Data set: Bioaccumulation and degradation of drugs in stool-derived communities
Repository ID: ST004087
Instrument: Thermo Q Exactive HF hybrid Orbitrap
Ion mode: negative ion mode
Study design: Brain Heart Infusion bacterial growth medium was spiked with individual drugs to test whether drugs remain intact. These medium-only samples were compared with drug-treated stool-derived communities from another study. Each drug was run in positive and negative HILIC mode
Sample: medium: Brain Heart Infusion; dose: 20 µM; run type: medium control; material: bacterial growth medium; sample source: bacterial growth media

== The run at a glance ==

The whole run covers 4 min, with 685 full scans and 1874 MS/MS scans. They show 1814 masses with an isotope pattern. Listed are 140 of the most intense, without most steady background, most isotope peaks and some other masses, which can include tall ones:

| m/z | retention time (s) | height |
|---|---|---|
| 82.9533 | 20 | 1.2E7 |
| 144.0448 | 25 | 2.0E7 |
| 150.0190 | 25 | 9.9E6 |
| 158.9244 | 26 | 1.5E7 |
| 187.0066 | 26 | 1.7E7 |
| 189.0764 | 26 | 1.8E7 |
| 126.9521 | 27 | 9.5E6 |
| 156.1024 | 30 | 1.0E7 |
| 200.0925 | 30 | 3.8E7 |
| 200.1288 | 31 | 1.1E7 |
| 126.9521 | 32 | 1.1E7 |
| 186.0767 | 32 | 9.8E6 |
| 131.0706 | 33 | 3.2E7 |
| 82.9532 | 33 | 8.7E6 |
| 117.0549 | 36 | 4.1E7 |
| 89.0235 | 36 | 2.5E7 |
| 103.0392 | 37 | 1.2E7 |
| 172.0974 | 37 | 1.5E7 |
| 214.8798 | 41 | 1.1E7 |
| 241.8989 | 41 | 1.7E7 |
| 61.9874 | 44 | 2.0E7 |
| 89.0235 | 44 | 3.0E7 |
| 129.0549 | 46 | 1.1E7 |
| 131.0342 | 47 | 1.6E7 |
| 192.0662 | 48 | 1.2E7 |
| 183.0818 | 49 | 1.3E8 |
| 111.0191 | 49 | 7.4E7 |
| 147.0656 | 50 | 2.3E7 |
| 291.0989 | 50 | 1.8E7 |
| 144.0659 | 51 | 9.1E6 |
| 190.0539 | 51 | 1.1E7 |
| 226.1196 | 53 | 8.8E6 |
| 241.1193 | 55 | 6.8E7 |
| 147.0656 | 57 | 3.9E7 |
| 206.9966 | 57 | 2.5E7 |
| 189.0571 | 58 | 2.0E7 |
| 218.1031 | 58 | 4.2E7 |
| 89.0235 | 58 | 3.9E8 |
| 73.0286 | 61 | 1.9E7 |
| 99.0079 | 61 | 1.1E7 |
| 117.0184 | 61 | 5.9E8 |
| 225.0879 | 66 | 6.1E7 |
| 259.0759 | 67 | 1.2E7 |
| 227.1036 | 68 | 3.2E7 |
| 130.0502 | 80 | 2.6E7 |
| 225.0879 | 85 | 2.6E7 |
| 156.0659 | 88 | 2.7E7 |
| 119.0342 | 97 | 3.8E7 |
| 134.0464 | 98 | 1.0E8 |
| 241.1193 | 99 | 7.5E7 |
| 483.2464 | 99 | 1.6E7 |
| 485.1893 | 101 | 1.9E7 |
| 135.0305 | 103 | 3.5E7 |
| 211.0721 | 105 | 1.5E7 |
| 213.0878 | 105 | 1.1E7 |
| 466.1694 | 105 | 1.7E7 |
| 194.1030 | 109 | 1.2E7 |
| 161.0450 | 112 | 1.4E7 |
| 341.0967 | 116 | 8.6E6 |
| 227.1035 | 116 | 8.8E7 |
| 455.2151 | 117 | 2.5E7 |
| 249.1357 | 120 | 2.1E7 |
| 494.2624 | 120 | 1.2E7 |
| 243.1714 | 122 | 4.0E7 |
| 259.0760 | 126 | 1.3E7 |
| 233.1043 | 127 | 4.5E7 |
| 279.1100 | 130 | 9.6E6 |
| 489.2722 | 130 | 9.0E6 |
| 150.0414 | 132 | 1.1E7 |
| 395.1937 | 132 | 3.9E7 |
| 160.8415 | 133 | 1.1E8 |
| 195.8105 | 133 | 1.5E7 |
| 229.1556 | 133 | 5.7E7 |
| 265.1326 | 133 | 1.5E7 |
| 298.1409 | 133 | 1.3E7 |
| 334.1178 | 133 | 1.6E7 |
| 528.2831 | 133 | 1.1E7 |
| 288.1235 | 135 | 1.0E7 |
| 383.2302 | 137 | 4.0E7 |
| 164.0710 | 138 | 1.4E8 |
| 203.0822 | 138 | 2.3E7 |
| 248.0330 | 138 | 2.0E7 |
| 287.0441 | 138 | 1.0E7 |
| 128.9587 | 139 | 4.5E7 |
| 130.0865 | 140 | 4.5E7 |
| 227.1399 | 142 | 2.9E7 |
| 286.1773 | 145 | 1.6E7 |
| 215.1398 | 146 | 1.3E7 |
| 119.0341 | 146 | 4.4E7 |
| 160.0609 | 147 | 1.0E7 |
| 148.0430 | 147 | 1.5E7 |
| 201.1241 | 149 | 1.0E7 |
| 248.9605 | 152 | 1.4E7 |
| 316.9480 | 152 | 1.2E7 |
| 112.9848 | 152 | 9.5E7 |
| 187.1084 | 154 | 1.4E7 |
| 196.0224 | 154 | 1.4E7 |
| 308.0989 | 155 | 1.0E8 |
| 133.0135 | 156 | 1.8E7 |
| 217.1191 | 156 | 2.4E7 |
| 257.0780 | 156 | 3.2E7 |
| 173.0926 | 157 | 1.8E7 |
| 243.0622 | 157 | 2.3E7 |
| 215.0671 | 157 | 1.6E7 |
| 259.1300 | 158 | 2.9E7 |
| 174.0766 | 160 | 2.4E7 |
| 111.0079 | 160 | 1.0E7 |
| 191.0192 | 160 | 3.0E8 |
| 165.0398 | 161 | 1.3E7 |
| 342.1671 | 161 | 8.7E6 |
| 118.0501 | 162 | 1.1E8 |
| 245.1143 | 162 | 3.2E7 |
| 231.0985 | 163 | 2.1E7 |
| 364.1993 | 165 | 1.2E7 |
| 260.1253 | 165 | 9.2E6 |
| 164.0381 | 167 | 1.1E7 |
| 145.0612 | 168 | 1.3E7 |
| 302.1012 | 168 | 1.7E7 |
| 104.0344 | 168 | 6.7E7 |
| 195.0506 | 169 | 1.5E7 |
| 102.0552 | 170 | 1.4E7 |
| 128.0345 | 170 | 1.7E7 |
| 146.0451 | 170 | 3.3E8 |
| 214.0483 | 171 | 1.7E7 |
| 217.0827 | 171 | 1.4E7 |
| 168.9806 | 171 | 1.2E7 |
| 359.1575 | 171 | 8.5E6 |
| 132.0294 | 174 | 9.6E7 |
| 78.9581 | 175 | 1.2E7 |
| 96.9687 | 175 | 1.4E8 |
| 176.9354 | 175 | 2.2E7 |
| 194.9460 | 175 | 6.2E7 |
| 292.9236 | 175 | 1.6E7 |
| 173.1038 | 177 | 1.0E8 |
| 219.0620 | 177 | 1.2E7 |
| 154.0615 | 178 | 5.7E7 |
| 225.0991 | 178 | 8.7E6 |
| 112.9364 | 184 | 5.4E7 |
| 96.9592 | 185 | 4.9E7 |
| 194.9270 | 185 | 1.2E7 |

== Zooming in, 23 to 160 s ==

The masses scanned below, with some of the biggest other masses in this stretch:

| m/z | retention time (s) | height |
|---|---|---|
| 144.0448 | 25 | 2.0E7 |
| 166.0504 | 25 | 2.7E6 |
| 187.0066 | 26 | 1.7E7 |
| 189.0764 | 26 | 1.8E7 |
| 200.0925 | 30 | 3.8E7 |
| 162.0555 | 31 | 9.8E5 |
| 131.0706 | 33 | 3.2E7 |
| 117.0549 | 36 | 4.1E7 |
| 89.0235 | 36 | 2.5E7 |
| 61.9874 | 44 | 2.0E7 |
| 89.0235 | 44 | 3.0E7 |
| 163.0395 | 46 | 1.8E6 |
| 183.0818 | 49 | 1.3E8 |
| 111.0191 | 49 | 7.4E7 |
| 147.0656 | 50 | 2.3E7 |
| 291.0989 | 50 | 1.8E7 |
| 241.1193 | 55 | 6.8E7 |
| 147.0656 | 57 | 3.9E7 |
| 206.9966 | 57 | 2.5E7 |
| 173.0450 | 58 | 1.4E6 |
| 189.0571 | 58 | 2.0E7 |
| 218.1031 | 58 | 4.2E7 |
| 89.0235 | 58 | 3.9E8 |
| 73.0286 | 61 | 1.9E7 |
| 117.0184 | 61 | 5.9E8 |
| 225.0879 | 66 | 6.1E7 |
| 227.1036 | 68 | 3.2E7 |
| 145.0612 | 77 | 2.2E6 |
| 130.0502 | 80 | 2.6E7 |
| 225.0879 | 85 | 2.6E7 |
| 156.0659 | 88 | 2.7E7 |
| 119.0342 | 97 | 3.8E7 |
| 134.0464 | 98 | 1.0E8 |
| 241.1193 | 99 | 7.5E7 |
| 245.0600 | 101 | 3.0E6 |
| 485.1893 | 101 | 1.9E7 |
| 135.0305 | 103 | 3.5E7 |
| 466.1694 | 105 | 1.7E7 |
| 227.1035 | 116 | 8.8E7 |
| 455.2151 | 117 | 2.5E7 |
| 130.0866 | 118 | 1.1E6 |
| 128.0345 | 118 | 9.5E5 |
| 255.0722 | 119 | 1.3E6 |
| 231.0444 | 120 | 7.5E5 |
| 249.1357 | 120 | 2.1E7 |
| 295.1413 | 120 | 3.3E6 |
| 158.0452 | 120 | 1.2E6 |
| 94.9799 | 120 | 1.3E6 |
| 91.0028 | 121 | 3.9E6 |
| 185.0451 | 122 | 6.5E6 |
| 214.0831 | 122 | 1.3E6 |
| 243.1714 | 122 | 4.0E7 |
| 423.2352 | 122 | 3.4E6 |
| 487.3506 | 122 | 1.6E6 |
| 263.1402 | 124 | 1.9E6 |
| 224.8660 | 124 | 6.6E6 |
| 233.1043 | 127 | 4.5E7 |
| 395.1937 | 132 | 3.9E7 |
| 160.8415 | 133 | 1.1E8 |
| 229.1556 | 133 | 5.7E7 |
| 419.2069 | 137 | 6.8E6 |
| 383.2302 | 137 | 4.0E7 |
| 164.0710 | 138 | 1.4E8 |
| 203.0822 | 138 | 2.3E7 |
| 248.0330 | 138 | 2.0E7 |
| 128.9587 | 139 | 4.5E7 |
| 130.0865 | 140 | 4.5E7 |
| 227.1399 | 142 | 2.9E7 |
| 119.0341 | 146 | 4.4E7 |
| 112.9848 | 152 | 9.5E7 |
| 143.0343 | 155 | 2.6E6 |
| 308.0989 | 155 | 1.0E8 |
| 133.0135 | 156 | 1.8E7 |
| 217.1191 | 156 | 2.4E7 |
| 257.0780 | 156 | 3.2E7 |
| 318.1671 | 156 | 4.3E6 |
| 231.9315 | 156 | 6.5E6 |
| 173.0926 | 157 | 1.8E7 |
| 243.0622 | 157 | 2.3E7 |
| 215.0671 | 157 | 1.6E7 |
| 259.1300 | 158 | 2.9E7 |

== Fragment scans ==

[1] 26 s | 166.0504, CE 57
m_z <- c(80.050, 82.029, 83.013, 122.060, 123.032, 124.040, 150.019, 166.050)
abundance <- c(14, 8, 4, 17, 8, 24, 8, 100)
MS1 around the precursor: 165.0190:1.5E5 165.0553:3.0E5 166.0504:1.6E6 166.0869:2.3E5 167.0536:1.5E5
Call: Likely formula C8H9NO3 ([M-H]-, ion C8H8NO3-).
Assigned peaks:
- 80.050 C5H6N- loss of C3H2O3
- 82.029 C4H4NO- loss of C4H4O2
- 83.013 C4H3O2- loss of C4H5NO
- 122.060 C7H8NO- loss of CO2
- 124.040 C6H6NO2- loss of C2H2O
- 150.019 C7H4NO3- loss of CH4
- 166.050 C8H8NO3- precursor

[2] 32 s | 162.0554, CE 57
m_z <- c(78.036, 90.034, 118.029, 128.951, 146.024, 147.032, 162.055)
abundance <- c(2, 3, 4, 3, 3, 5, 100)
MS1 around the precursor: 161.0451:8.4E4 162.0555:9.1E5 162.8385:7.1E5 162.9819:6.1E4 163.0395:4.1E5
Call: Ion formula probably C9H8NO2-. Possibly formed in the source.
Assigned peaks:
- 78.036 C5H4N- loss of C4H4O2
- 90.034 C6H4N- loss of C3H4O2
- 118.029 C7H4NO- loss of C2H4O
- 162.055 C9H8NO2- precursor

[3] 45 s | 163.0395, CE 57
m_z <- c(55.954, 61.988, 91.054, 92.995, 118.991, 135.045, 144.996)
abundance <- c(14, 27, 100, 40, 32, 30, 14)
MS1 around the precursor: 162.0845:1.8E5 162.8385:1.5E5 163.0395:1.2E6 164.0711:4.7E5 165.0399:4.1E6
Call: Composition C9H7O3-; not identified further.
Assigned peaks:
- 91.054 C7H7- loss of C2O3
- 135.045 C8H7O2- loss of CO

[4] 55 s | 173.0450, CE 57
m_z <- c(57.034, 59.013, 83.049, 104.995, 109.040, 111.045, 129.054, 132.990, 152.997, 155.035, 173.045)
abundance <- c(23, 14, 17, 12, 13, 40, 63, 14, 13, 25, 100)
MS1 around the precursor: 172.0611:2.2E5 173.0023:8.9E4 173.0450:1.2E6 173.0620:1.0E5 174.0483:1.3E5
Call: Composition C7H9O5-; not identified further.
Assigned peaks:
- 57.034 C3H5O- loss of C4H4O4
- 59.013 C2H3O2- loss of C5H6O3
- 83.049 C5H7O- loss of C2H2O4
- 111.045 C6H7O2- loss of CH2O3
- 129.054 C6H9O3- loss of CO2
- 155.035 C7H7O4- loss of H2O
- 173.045 C7H9O5- precursor

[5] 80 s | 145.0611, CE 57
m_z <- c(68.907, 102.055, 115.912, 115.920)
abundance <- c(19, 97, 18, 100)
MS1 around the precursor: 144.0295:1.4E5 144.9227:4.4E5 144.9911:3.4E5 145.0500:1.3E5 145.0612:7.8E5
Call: Likely formula C5H10N2O3 ([M-H]-, ion C5H9N2O3-). Much of the strong signal is not assigned to this ion. The spectrum may be mixed.

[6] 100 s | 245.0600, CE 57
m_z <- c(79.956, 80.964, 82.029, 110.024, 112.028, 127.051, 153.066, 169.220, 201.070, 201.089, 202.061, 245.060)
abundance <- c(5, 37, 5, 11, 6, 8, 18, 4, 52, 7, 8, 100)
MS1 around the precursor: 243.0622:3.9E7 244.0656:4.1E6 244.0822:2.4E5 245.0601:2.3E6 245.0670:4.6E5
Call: Level 4: C9H14N2O4S | [M-H]-.
Assigned peaks:
- 80.964 HO3S- loss of C9H12N2O
- 82.029 C4H4NO- loss of C5H9NO3S
- 110.024 C5H4NO2- loss of C4H9NO2S
- 127.051 C5H7N2O2- loss of C4H6O2S
- 153.066 C7H9N2O2- loss of C2H4O2S
- 201.070 C8H13N2O2S- loss of CO2
- 245.060 C9H13N2O4S- precursor

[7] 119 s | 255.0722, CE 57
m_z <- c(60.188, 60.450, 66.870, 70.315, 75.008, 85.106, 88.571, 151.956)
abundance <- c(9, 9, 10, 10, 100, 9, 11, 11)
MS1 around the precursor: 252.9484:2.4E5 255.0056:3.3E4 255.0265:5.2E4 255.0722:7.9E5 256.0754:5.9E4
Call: Ion formula probably C8H15O9-.
Assigned peaks:
- 75.008 C2H3O3- loss of C6H12O6

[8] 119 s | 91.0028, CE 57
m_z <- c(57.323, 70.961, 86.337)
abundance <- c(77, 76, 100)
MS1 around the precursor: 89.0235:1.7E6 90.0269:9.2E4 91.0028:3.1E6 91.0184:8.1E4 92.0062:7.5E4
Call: Reads as inorganic or metal-containing ion. This scan alone may not settle the call.

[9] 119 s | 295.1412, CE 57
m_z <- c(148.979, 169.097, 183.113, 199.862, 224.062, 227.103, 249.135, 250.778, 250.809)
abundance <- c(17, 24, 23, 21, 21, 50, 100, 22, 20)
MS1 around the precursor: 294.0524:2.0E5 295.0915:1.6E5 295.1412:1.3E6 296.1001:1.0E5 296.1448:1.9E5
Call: Ion formula probably C13H19N4O4-.
Assigned peaks:
- 169.097 C8H13N2O2- loss of C5H6N2O2
- 183.113 C9H15N2O2- loss of C4H4N2O2
- 227.103 C10H15N2O4- loss of C3H4N2
- 249.135 C12H17N4O2- loss of CH2O2

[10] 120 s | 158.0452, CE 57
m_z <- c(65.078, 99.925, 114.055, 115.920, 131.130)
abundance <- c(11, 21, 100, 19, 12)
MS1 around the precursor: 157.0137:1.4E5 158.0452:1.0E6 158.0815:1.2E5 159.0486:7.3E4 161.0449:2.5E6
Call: Likely formula C6H9NO4 ([M-H]-, ion C6H8NO4-).
Assigned peaks:
- 114.055 C5H8NO2- loss of CO2

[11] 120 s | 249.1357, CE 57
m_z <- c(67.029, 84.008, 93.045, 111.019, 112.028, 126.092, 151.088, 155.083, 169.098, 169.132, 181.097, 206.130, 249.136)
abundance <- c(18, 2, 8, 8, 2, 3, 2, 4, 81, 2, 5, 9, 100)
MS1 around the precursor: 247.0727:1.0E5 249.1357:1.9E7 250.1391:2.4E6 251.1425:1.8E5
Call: Tentatively Cyclo(histidyl-leucyl), CC(C)CC1NC(=O)C(Cc2cnc[nH]2)NC1=O or a related isomer (C12H18N4O2, [M-H]-). Likely class: Carboxylic acids and derivatives.
Assigned peaks:
- 67.029 C3H3N2- loss of C9H14N2O2
- 93.045 C5H5N2- loss of C7H12N2O2
- 111.019 C4H3N2O2- loss of C8H14N2
- 155.083 C7H11N2O2- loss of C5H6N2
- 169.098 C8H13N2O2- loss of C4H4N2
- 181.097 C9H13N2O2- loss of C3H4N2
- 206.130 C11H16N3O- loss of HNCO
- 249.136 C12H17N4O2- precursor

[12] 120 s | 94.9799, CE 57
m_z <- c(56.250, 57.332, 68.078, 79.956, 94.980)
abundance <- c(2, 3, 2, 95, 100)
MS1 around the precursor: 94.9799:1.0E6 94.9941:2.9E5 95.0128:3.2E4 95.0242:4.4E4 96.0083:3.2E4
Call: Likely formula CH4O3S ([M-H]-, ion CH3O3S-). This scan alone may not settle the call.
Possible structures for CH4O3S [M-H]- (probability):
- Methanesulfonic acid, CS(=O)(=O)O (0.19)
- methanesulfinoperoxoic acid, CS(=O)OO (0.05)
- other (0.76)

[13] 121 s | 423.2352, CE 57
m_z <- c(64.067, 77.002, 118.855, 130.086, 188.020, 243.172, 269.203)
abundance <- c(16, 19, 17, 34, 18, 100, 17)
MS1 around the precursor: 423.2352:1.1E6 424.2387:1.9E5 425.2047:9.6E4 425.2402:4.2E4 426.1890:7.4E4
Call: Ion formula probably C18H35N2O9-. This ion alone may not settle the call.
Assigned peaks:
- 130.086 C6H12NO2-
- 188.020 C6H6NO6-
- 243.172 C17H23O-

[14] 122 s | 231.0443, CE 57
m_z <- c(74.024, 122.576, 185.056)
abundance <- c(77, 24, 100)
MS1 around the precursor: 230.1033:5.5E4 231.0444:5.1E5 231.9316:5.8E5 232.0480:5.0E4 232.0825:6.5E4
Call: Likely formula C8H12N2O4S ([M-H]-, ion C8H11N2O4S-). Likely class: Carboxylic acids and derivatives. This scan alone may not settle the call.
Assigned peaks:
- 74.024 C2H4NO2- loss of C6H7NO2S
- 185.056 C7H9N2O4- loss of CH2S

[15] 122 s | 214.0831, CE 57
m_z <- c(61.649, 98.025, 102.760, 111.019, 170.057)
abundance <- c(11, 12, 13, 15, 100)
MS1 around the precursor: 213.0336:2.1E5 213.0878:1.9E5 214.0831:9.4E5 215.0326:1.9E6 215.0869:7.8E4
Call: Likely formula C8H13N3O4 ([M-H]-, ion C8H12N3O4-).
Possible structures for C8H13N3O4 [M-H]- (probability):
- CC(O)C1NC(=O)C(CC(N)=O)NC1=O (in silico) (0.08)
- CC(O)C1NC(=O)CNC(=O)CNC1=O (in silico) (0.06)
- other (0.86)
Assigned peaks:
- 98.025 C4H4NO2- loss of C4H8N2O2
- 111.019 C4H3N2O2- loss of C4H9NO2
- 170.057 C6H8N3O3- loss of C2H4O

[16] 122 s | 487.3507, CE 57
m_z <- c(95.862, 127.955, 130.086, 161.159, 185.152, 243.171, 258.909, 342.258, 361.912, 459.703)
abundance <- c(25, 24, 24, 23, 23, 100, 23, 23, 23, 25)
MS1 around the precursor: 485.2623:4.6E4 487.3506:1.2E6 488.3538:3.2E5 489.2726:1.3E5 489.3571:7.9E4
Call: Composition C24H47N4O6-; not identified further. This ion alone may not settle the call.

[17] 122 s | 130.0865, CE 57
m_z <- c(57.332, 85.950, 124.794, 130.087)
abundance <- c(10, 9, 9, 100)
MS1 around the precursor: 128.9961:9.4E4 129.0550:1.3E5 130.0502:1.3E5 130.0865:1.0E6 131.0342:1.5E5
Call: Ion formula probably C6H12NO2-. This scan alone may not settle the call.

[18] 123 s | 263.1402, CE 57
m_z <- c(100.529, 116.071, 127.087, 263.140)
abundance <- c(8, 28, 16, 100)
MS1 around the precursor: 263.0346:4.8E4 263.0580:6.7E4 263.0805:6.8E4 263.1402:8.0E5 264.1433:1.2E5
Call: Tentatively Phenylalanylvaline, CC(C)C(NC(=O)C(N)Cc1ccccc1)C(=O)O or a related isomer (C14H20N2O3, [M-H]-). Likely class: Carboxylic acids and derivatives.
Possible structures for C14H20N2O3 [M-H]- (probability):
- Phenylalanylvaline, CC(C)C(NC(=O)C(N)Cc1ccccc1)C(=O)O (0.16)
- other (0.84)
Assigned peaks:
- 116.071 C5H10NO2- loss of C9H9NO
- 127.087 C6H11N2O- loss of C8H8O2
- 263.140 C14H19N2O3- precursor

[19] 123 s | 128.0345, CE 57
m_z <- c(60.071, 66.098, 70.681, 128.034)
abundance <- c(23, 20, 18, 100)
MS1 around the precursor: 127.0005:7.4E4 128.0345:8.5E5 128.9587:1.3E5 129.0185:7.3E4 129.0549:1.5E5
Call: Ion formula probably C5H6NO3-. This scan alone may not settle the call.

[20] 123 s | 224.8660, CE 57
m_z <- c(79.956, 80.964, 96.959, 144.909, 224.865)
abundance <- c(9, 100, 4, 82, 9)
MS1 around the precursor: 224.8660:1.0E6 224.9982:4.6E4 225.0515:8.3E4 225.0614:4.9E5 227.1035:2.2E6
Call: Reads as inorganic or metal-containing ion.

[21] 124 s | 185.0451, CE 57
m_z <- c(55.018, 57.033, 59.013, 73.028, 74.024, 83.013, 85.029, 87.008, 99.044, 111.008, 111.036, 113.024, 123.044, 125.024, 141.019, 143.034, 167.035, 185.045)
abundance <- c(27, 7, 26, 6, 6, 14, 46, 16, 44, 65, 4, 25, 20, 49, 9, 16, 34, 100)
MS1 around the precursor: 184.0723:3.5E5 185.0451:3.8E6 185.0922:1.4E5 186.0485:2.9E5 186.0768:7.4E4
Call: Ion formula probably C8H9O5-. This spectrum alone may not be enough to confirm it.
Assigned peaks:
- 55.018 C3H3O- loss of C5H6O4
- 57.033 C3H5O- loss of C5H4O4
- 59.013 C2H3O2- loss of C6H6O3
- 73.028 C3H5O2- loss of C5H4O3
- 83.013 C4H3O2- loss of C4H6O3
- 85.029 C4H5O2- loss of C4H4O3
- 87.008 C3H3O3- loss of C5H6O2
- 99.044 C5H7O2- loss of C3H2O3
- 111.008 C5H3O3- loss of C3H6O2
- 113.024 C5H5O3- loss of C3H4O2
- 123.044 C7H7O2- loss of CH2O3
- 125.024 C6H5O3- loss of C2H4O2
- 141.019 C6H5O4- loss of C2H4O
- 143.034 C6H7O4- loss of C2H2O
- 167.035 C8H7O4- loss of H2O
- 185.045 C8H9O5- precursor

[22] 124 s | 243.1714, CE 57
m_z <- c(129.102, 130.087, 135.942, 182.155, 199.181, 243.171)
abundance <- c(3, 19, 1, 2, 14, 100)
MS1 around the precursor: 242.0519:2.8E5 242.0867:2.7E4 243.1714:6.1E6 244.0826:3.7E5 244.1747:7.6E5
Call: Likely formula C12H24N2O3 ([M-H]-, ion C12H23N2O3-). Likely class: Carboxylic acids and derivatives.
Assigned peaks:
- 129.102 C6H13N2O- loss of C6H10O2
- 130.087 C6H12NO2- loss of C6H11NO
- 182.155 C11H20NO- loss of CH3NO2
- 199.181 C11H23N2O- loss of CO2
- 243.171 C12H23N2O3- precursor

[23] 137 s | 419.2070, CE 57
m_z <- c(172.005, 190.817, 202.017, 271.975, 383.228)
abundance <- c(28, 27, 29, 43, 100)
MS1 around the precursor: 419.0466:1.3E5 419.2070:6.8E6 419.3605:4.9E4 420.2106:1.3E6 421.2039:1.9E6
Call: Likely formula C18H32N4O5 ([M+Cl]-, ion C18H32ClN4O5-). Likely class: Polypeptides. This ion alone may not settle the call.
Assigned peaks:
- 202.017 C10H5ClN3-
- 383.228 C18H31N4O5- loss of HCl

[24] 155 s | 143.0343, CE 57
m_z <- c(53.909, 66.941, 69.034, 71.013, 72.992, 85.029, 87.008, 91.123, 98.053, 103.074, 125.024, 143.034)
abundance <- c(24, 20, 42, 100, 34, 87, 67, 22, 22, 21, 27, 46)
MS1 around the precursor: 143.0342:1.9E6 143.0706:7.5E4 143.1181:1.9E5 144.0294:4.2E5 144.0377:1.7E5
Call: Composition C6H7O4-; not identified further.
Assigned peaks:
- 69.034 C4H5O- loss of C2H2O3
- 71.013 C3H3O2- loss of C3H4O2
- 72.992 C2HO3- loss of C4H6O
- 85.029 C4H5O2- loss of C2H2O2
- 87.008 C3H3O3- loss of C3H4O
- 125.024 C6H5O3- loss of H2O
- 143.034 C6H7O4- precursor

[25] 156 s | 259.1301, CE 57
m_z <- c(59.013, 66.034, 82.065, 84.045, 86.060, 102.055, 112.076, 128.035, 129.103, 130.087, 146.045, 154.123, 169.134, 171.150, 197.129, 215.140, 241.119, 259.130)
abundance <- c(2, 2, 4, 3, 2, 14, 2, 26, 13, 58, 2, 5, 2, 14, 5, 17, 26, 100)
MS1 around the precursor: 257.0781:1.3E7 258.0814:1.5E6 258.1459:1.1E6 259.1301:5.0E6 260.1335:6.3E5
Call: Tentatively Leu-Glu, CC(C)CC(N)C(=O)NC(CCC(=O)O)C(=O)O or a related isomer (C11H20N2O5, [M-H]-). Likely class: Carboxylic acids and derivatives. This scan alone may not settle the call.
Possible structures for C11H20N2O5 [M-H]- (probability):
- Leu-Glu, CC(C)CC(N)C(=O)NC(CCC(=O)O)C(=O)O (0.09)
- Isoleucylglutamate, CCC(C)C(N)C(=O)NC(CCC(=O)O)C(=O)O (0.06)
- other (0.85)
Assigned peaks:
- 82.065 C5H8N- loss of C6H11NO5
- 84.045 C4H6NO- loss of C7H13NO4
- 102.055 C4H8NO2- loss of C7H11NO3
- 128.035 C5H6NO3- loss of C6H13NO2
- 129.103 C6H13N2O- loss of C5H6O4
- 130.087 C6H12NO2- loss of C5H7NO3
- 146.045 C5H8NO4- loss of C6H11NO
- 154.123 C9H16NO- loss of C2H3NO4
- 171.150 C9H19N2O- loss of C2O4
- 197.129 C10H17N2O2- loss of CH2O3
- 215.140 C10H19N2O3- loss of CO2
- 241.119 C11H17N2O4- loss of H2O
- 259.130 C11H19N2O5- precursor

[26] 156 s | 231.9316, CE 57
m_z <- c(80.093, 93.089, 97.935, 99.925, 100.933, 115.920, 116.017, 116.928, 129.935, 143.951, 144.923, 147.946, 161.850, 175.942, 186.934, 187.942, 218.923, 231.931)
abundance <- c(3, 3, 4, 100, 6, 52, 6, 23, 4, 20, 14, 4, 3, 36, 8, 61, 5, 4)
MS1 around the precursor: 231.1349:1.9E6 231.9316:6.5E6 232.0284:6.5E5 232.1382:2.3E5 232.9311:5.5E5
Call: Reads as inorganic or metal-containing ion.

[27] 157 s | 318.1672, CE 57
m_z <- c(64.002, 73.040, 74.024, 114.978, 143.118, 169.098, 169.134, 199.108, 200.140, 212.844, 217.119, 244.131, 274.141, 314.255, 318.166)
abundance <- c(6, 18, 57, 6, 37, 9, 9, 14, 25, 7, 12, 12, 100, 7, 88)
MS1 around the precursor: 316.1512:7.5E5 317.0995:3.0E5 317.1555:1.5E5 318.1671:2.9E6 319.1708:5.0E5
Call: Composition C13H24N3O6-; not identified further.
Assigned peaks:
- 73.040 C2H5N2O-
- 74.024 C2H4NO2-
- 143.118 C7H15N2O- loss of C6H9NO5
- 169.098 C8H13N2O2- loss of C5H11NO4
- 169.134 C9H17N2O- loss of C4H7NO5
- 199.108 C9H15N2O3- loss of C4H9NO3
- 217.119 C9H17N2O4- loss of C4H7NO2
- 318.166 C13H24N3O6- precursor

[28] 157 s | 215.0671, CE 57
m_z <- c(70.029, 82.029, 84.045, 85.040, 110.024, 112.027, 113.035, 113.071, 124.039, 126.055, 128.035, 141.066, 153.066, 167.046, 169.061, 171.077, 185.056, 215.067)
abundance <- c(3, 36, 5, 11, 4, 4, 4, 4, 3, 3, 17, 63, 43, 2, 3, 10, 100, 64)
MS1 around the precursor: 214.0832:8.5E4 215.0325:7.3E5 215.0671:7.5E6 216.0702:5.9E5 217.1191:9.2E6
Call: Likely O=C1CCC(C(=O)NC(CO)C(=O)O)N1 or a close isomer (C8H12N2O5, [M-H]-). Likely class: Carboxylic acids and derivatives.
Assigned peaks:
- 82.029 C4H4NO- loss of C4H7NO4
- 84.045 C4H6NO- loss of C4H5NO4
- 85.040 C3H5N2O- loss of C5H6O4
- 113.035 C4H5N2O2- loss of C4H6O3
- 128.035 C5H6NO3- loss of C3H5NO2
- 141.066 C6H9N2O2- loss of C2H2O3
- 153.066 C7H9N2O2- loss of CH2O3
- 171.077 C7H11N2O3- loss of CO2
- 185.056 C7H9N2O4- loss of CH2O
- 215.067 C8H11N2O5- precursor

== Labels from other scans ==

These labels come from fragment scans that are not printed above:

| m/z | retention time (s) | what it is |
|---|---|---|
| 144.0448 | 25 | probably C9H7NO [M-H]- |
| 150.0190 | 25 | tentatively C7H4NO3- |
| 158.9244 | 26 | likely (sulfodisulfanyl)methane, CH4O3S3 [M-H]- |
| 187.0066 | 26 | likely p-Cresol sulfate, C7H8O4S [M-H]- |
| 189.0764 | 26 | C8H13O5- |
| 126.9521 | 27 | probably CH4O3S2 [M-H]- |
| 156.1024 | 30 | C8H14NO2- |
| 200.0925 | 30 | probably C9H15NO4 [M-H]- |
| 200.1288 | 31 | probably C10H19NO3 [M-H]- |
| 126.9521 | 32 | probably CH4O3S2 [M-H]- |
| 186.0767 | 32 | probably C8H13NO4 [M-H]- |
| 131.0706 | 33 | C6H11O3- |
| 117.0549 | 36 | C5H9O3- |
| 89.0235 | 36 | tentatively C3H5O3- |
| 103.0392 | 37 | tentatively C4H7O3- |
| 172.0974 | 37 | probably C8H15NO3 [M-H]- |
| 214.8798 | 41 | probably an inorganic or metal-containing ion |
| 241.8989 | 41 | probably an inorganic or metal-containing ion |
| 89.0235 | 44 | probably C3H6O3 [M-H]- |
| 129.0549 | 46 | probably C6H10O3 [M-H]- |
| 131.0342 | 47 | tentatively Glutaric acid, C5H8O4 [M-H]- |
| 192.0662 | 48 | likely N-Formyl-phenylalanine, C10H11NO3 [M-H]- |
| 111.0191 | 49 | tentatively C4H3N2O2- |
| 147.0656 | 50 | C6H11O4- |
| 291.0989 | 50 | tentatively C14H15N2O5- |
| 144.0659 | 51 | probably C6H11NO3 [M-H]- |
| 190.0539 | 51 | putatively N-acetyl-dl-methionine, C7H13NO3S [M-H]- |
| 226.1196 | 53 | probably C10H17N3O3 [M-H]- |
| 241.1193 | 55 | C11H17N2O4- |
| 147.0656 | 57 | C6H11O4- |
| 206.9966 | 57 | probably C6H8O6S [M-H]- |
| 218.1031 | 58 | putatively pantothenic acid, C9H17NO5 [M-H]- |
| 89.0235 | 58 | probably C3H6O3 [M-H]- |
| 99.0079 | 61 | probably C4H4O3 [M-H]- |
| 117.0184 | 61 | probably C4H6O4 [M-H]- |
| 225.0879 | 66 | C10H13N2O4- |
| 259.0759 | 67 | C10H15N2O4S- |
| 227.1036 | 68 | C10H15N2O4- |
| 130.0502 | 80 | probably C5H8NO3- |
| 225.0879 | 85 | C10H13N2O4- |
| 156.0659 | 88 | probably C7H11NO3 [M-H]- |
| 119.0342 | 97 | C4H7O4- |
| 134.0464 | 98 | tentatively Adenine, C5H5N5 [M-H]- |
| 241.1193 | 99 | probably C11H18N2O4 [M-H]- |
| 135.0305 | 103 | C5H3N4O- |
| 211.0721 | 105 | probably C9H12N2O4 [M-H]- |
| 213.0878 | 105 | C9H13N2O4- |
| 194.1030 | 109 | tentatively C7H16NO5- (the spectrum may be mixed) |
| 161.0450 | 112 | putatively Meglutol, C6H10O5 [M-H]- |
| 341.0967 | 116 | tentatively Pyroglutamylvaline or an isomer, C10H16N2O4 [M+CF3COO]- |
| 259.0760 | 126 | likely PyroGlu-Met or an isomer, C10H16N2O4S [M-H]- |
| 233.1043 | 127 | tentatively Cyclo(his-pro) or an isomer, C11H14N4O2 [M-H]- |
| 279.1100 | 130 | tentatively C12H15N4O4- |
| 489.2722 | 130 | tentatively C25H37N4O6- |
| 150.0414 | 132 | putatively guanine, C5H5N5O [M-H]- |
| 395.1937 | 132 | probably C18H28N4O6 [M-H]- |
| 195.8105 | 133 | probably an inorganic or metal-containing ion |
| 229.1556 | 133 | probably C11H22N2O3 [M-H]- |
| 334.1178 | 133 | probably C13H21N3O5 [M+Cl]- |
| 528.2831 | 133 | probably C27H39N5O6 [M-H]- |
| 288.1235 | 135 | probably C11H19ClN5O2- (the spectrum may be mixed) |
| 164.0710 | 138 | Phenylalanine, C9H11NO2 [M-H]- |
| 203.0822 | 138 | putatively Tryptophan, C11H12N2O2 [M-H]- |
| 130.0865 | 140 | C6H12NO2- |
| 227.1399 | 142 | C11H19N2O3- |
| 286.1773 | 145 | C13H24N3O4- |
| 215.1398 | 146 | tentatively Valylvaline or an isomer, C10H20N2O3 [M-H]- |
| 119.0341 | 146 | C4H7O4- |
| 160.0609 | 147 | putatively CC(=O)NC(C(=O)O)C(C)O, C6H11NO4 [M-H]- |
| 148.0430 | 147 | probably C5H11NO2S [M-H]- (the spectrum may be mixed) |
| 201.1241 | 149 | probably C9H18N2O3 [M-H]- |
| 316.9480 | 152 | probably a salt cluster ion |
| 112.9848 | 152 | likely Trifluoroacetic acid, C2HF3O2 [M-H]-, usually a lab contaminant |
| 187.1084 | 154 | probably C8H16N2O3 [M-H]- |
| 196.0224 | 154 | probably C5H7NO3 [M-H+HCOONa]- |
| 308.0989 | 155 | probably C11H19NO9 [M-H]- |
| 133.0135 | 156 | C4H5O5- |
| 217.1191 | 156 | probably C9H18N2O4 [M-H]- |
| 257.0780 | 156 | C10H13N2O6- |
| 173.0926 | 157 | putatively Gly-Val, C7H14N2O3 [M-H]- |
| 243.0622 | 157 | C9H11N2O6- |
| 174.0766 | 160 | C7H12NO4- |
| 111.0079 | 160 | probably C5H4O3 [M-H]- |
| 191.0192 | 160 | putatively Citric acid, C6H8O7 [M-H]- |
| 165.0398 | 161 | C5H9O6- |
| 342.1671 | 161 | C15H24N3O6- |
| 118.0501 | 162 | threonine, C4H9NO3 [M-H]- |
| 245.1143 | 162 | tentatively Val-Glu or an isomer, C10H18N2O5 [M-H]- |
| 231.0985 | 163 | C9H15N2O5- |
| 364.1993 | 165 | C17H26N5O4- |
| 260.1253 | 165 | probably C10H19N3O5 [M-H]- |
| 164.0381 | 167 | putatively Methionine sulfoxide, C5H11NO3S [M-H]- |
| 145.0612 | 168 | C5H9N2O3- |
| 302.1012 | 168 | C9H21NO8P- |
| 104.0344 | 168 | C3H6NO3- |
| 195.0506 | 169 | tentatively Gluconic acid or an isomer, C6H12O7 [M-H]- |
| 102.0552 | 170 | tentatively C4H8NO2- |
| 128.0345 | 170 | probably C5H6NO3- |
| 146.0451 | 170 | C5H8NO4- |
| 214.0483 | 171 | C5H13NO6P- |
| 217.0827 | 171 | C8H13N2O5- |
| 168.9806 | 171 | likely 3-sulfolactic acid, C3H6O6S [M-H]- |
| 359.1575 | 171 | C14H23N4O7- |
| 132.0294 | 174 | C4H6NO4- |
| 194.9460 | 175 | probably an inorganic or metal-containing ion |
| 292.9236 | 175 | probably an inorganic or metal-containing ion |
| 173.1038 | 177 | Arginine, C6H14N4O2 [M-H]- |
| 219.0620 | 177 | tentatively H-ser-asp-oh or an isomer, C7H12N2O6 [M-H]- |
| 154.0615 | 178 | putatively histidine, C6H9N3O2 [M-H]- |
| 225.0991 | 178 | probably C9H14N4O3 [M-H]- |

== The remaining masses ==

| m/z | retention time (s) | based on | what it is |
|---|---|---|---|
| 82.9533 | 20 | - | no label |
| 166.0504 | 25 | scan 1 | probably C8H9NO3 [M-H]- |
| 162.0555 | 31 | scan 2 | tentatively C9H8NO2- |
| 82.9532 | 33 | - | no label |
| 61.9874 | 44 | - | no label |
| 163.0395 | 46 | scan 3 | C9H7O3- |
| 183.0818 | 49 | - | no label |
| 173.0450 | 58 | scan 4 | C7H9O5- |
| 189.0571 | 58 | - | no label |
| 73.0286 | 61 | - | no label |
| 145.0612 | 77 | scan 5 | probably C5H10N2O3 [M-H]- (the spectrum may be mixed) |
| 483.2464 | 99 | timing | probably [2M-H]- of the molecule that gives 241.1193 (C11H18N2O4) |
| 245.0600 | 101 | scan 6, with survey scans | probably an isotope peak of 243.0622, and not the ion that its scan alone suggests |
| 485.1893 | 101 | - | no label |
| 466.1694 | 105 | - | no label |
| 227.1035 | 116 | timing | probably [M-H]- of the molecule that gives 341.0967 (tentatively Pyroglutamylvaline or an isomer) |
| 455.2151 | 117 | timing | probably [2M-H]- of the molecule that gives 341.0967 (tentatively Pyroglutamylvaline or an isomer) |
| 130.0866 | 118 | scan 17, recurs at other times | tentatively C6H12NO2- (perhaps background, or a peak's tail) |
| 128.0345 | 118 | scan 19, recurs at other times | tentatively C5H6NO3- (perhaps background, or a peak's tail) |
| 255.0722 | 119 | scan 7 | tentatively C8H15O9- |
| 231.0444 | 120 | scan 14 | probably C8H12N2O4S [M-H]- |
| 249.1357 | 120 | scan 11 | tentatively Cyclo(histidyl-leucyl) or an isomer, C12H18N4O2 [M-H]- |
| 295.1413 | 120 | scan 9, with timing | probably [M+HCOO]- of the molecule that gives 249.1357 (tentatively Cyclo(histidyl-leucyl) or an isomer) |
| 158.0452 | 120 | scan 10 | probably C6H9NO4 [M-H]- |
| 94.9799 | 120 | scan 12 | probably CH4O3S [M-H]- |
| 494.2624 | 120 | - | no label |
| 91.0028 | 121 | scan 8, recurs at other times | probably an inorganic or metal-containing ion (perhaps background, or a peak's tail) |
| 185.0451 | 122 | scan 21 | tentatively C8H9O5- |
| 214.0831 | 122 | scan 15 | probably C8H13N3O4 [M-H]- |
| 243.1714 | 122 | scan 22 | probably C12H24N2O3 [M-H]- |
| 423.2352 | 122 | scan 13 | tentatively C18H35N2O9- |
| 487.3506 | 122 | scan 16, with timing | probably [2M-H]- of the molecule that gives 243.1714 (C12H24N2O3) |
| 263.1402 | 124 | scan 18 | tentatively Phenylalanylvaline or an isomer, C14H20N2O3 [M-H]- |
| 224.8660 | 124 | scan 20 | probably an inorganic or metal-containing ion |
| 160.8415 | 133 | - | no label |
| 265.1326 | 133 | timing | probably [M+Cl]- of the molecule that gives 229.1556 (C11H22N2O3) |
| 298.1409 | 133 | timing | probably [M-H]- of the molecule that gives 334.1178 (C13H21N3O5) |
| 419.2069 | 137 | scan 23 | probably C18H32N4O5 [M+Cl]- |
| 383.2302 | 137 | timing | probably [M-H]- of the molecule that gives 419.2069 (C18H32N4O5) |
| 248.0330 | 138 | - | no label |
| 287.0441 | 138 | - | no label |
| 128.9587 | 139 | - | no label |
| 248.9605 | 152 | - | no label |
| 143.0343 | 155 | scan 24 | C6H7O4- |
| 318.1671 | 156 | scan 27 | C13H24N3O6- |
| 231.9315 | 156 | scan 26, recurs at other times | probably an inorganic or metal-containing ion (perhaps background, or a peak's tail) |
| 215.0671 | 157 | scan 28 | likely O=C1CCC(C(=O)NC(CO)C(=O)O)N1 or an isomer, C8H12N2O5 [M-H]- |
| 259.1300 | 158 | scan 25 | tentatively Leu-Glu or an isomer, C11H20N2O5 [M-H]- |
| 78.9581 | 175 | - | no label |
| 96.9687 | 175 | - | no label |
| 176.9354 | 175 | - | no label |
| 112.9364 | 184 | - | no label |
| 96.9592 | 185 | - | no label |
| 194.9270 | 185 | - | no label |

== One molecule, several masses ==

- At 99 s, 2 masses probably come from one molecule, C11H18N2O4: 241.1193 [M-H]- and 483.2464 [2M-H]-.
- At 116 s, 3 masses probably come from one molecule, tentatively Pyroglutamylvaline or an isomer (C10H16N2O4): 341.0967 [M+CF3COO]-, 227.1035 [M-H]- and 455.2151 [2M-H]-.
- At 120 s, 2 masses probably come from one molecule, tentatively Cyclo(histidyl-leucyl) or an isomer (C12H18N4O2): 249.1357 [M-H]- and 295.1413 [M+HCOO]-.
- At 122 s, 2 masses probably come from one molecule, C12H24N2O3: 243.1714 [M-H]- and 487.3506 [2M-H]-.
- At 133 s, 2 masses probably come from one molecule, C11H22N2O3: 229.1556 [M-H]- and 265.1326 [M+Cl]-.
- At 133 s, 2 masses probably come from one molecule, C13H21N3O5: 334.1178 [M+Cl]- and 298.1409 [M-H]-.
- At 137 s, 2 masses probably come from one molecule, C18H32N4O5: 419.2069 [M+Cl]- and 383.2302 [M-H]-.